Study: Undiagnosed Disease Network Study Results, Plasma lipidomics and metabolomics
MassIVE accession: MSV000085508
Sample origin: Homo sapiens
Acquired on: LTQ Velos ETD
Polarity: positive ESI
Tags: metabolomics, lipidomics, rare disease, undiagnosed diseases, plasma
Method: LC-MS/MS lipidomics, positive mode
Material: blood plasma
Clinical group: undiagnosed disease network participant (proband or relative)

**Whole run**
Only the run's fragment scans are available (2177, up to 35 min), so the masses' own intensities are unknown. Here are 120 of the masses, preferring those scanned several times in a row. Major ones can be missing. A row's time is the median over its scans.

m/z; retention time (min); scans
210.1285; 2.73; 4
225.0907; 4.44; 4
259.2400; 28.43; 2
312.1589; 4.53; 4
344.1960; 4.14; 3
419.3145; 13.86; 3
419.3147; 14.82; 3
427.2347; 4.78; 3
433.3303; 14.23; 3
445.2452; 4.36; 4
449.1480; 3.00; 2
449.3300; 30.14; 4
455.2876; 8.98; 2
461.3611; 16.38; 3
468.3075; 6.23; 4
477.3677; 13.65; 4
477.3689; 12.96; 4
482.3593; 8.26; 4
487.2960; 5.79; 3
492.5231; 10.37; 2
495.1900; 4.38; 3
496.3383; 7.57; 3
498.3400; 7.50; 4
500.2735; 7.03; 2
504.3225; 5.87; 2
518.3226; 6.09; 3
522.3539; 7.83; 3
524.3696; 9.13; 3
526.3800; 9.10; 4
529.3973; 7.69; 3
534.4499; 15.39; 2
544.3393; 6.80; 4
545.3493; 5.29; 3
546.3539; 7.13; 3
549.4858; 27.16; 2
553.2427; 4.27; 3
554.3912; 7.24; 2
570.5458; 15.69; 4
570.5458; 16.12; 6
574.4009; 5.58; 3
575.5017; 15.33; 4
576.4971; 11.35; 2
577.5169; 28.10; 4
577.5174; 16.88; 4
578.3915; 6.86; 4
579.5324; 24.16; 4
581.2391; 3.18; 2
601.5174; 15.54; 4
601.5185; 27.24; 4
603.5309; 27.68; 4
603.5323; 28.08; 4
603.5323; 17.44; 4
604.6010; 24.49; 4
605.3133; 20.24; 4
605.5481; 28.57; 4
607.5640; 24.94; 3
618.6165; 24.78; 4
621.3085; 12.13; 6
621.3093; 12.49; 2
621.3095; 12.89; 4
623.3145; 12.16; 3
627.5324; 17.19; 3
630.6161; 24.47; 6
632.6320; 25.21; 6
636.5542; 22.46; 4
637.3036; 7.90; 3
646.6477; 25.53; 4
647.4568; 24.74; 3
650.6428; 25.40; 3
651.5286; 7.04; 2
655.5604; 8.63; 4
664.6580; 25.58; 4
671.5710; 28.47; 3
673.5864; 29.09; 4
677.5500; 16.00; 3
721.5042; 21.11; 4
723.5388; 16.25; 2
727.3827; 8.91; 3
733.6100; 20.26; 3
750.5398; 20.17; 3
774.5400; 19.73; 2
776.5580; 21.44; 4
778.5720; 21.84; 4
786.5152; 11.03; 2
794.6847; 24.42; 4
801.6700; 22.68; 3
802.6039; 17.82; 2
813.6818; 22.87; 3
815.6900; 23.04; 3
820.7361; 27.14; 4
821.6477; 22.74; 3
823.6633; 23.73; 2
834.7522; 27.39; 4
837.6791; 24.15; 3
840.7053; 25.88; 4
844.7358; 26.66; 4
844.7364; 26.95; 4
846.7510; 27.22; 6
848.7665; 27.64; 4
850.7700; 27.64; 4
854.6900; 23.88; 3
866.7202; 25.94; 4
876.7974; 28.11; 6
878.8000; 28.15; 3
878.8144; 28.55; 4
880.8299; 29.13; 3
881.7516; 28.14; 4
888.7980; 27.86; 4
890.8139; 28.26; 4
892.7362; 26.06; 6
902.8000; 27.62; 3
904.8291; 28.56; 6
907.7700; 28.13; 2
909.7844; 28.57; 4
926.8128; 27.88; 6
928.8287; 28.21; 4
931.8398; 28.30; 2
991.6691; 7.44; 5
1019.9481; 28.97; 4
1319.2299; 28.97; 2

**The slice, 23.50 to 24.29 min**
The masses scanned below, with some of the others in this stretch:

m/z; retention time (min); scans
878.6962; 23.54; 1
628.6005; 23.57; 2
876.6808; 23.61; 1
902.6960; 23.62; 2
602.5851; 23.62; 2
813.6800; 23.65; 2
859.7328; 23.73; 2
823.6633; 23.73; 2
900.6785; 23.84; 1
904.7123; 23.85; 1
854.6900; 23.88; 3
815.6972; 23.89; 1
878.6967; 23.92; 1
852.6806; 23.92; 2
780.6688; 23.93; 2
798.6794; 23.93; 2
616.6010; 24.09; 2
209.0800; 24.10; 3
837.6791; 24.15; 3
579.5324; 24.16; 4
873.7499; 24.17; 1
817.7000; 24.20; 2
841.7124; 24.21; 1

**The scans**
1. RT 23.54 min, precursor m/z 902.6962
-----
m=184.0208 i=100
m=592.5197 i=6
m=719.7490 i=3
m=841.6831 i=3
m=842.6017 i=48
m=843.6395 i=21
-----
Tentative composition C54H97NO7P+. This scan alone may not settle the call. Much of the strong signal is not assigned to this ion.

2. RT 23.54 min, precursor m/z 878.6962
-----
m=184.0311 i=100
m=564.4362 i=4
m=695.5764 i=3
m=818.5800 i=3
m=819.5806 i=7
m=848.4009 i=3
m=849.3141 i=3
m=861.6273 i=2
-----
Tentatively the lipid PC O-44:5 (C52H96NO7P, [M+H]+). This ion alone may not settle the call.

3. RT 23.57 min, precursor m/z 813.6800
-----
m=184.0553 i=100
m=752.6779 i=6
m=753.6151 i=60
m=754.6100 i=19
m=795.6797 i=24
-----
Tentative composition C47H94N2O6P+. This scan alone may not settle the call.

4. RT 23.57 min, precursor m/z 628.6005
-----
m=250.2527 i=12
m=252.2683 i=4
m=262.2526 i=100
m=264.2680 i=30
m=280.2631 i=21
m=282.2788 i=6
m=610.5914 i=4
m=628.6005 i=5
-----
The ion is C42H78NO2+.
Fragment ions: m/z 250.2527 C17H32N+; m/z 262.2526 C18H32N+; m/z 264.2680 C18H34N+; m/z 280.2631 C18H34NO+; m/z 282.2788 C18H36NO+; m/z 610.5914 C42H76NO+ (loss of H2O); m/z 628.6005 C42H78NO2+ (precursor)

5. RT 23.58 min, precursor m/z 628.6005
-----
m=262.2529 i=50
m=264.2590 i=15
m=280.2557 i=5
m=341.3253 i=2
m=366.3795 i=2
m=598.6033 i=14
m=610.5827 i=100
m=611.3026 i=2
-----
Tentative composition C42H78NO2+.

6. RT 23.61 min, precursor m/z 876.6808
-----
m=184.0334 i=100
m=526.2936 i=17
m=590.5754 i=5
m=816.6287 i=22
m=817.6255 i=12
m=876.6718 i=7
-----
Tentative composition C52H95NO7P+. This scan alone may not settle the call. Much of the strong signal is not assigned to this ion.

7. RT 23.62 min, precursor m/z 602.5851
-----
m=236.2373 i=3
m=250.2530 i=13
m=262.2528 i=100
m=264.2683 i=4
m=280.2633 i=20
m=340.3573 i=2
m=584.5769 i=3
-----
The ion is C40H76NO2+. Likely class: Fatty Acyls.
Fragment ions: m/z 250.2530 C17H32N+; m/z 262.2528 C18H32N+; m/z 280.2633 C18H34NO+

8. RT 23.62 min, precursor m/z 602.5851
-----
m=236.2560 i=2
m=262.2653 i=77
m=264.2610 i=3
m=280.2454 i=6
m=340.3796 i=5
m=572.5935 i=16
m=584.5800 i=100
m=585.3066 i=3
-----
The ion is C40H76NO2+. This scan alone may not settle the call.

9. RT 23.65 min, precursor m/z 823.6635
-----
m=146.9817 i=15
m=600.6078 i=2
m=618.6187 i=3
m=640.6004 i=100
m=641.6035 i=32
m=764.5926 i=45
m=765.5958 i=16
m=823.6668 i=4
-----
C46H93N2NaO6P+; most likely C46H93N2O6P as [M+Na]+. No structure assigned.
Fragment ions: m/z 146.9817 C2H5NaO4P+; m/z 764.5926 C43H84NNaO6P+ (loss of C3H9N); m/z 823.6668 C46H93N2NaO6P+ (precursor)

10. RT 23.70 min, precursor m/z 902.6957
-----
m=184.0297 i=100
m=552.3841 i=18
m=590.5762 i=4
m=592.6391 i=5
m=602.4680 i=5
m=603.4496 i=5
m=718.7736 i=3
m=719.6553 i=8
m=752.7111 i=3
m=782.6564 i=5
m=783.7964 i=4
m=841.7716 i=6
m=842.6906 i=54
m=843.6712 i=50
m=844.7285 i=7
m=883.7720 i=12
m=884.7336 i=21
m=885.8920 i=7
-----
Tentative composition C54H97NO7P+. This scan alone may not settle the call.
Fragment ions: m/z 592.6391 C40H82NO+; m/z 602.4680 C37H65NO3P+; m/z 782.6564 C50H89NO3P+; m/z 842.6906 C53H95O5P+•

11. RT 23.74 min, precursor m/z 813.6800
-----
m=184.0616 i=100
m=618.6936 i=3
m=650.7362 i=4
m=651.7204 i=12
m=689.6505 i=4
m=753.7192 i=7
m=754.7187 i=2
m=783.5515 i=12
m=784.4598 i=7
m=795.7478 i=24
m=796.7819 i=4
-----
Tentative composition C47H94N2O6P+. This scan alone may not settle the call.

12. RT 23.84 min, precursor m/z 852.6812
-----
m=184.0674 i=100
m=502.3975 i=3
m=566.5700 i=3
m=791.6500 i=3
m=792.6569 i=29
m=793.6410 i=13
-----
Tentative composition C50H95NO7P+. Much of the strong signal is not assigned to this ion.

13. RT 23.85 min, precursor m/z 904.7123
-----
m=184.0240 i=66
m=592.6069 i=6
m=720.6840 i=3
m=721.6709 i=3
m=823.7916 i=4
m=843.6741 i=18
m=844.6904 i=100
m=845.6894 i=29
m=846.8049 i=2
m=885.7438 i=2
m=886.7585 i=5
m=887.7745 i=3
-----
Tentative composition C54H99NO7P+. This scan alone may not settle the call.

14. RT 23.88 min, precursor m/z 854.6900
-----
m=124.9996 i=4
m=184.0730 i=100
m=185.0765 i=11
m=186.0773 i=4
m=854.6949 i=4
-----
Probably PC O-42:4, C50H94NO7P, as [M+H]+. The selected precursor is its M+2 isotope peak.

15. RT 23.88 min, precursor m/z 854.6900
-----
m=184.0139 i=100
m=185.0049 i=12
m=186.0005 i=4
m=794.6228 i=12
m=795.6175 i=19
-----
Tentative composition C50H95NO7P+. The selected precursor is its M+2 isotope peak.

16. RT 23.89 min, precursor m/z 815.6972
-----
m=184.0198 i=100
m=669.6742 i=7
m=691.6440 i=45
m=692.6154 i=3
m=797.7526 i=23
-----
Tentative composition C47H96N2O6P+.

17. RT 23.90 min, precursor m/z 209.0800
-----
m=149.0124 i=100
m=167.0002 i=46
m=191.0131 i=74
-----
The ion is C11H13O4+. This scan alone may not settle the call. Much of the strong signal is not assigned to this ion.

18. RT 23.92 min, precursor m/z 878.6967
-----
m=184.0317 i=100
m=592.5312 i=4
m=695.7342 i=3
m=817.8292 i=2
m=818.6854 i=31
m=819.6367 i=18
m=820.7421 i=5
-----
Probably PC O-44:5, C52H96NO7P, as [M+H]+. This scan alone may not settle the call.
Fragment ions: m/z 592.5312 C37H70NO4+

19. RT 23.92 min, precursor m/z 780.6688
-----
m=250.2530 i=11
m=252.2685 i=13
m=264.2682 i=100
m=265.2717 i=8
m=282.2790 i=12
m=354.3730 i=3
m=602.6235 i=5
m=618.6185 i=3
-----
C47H90NO7+; most likely C47H91NO8 as [M+H-H2O]+. No structure assigned.
Fragment ions: m/z 250.2530 C17H32N+; m/z 252.2685 C17H34N+; m/z 264.2682 C18H34N+; m/z 282.2790 C18H36NO+; m/z 602.6235 C41H80NO+

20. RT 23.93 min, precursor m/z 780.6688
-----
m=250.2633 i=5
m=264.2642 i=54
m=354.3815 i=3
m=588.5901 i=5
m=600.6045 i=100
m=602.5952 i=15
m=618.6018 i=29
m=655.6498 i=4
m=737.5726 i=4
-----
The ion is C47H90NO7+.
Fragment ions: m/z 600.6045 C41H78NO+

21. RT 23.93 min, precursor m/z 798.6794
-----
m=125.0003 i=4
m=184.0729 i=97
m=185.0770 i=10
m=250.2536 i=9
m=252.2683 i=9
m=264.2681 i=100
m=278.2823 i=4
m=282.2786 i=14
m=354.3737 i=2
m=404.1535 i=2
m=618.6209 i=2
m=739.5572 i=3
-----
[M+H]+ of HexCer 18:1;O2/23:0, C47H91NO8 (rule-based lipid annotation).
Fragment ions: m/z 252.2683 C17H34N+; m/z 264.2681 C18H34N+; m/z 282.2786 C18H36NO+

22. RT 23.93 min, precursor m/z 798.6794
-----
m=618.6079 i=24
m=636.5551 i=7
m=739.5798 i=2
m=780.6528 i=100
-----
The ion is C47H92NO8+. This scan alone may not settle the call.

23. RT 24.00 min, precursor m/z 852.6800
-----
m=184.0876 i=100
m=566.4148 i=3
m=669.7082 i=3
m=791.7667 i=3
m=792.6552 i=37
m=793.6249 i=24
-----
Probably PC O-42:4, C50H94NO7P, as [M+H]+. This scan alone may not settle the call.

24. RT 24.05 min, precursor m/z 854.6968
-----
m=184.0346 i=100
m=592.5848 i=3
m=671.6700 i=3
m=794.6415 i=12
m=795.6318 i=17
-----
Tentative composition C50H97NO7P+. This scan alone may not settle the call. Much of the strong signal is not assigned to this ion.

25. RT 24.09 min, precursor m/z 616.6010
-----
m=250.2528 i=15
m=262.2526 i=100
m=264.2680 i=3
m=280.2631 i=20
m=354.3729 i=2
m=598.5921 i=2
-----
The ion is C41H78NO2+.
Fragment ions: m/z 250.2528 C17H32N+; m/z 262.2526 C18H32N+; m/z 280.2631 C18H34NO+

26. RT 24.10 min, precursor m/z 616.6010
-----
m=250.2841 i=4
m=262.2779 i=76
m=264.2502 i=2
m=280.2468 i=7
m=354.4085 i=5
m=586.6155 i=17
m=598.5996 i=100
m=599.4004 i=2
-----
The ion is C41H78NO2+. This scan alone may not settle the call.

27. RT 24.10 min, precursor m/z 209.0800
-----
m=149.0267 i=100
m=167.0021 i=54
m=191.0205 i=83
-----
Tentative composition C11H13O4+. This scan alone may not settle the call. Much of the strong signal is not assigned to this ion.

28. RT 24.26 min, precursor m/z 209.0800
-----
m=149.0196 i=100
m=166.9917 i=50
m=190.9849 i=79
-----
Tentative composition C11H13O4+. Much of the strong signal is not assigned to this ion.

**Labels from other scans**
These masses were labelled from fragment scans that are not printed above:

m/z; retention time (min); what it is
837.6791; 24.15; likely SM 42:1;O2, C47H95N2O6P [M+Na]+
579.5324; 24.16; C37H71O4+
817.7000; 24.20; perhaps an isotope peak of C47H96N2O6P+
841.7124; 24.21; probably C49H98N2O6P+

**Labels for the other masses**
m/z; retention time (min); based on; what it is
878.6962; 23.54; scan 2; tentatively PC O-44:5, C52H96NO7P [M+H]+
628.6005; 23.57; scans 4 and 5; C42H78NO2+
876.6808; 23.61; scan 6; tentatively C52H95NO7P+ (the spectrum may be mixed)
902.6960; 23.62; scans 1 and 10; tentatively C54H97NO7P+ (the spectrum may be mixed)
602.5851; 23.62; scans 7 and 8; C40H76NO2+
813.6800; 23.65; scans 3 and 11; tentatively C47H94N2O6P+
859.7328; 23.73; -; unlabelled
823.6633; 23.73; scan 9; probably C46H93N2O6P [M+Na]+
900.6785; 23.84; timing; probably [M+Na]+ of the molecule that gives 878.6967 (likely PC O-44:5)
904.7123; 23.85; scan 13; tentatively C54H99NO7P+
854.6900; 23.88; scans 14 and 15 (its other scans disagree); perhaps an isotope peak of C50H95NO7P+
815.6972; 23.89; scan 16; tentatively C47H96N2O6P+
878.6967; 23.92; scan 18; likely PC O-44:5, C52H96NO7P [M+H]+
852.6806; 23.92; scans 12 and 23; likely PC O-42:4, C50H94NO7P [M+H]+
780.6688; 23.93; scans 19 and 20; probably C47H91NO8 [M+H-H2O]+
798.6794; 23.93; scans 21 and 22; HexCer 18:1;O2/23:0, C47H91NO8 [M+H]+
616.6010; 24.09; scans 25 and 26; C41H78NO2+
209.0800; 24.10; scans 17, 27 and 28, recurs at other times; probably C11H13O4+ (the spectrum may be mixed) (perhaps background, or a peak's tail)
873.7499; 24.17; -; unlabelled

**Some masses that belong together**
- At 23.92 min, 2 masses probably come from one molecule, likely PC O-44:5 (C52H96NO7P): 878.6967 [M+H]+ and 900.6785 [M+Na]+.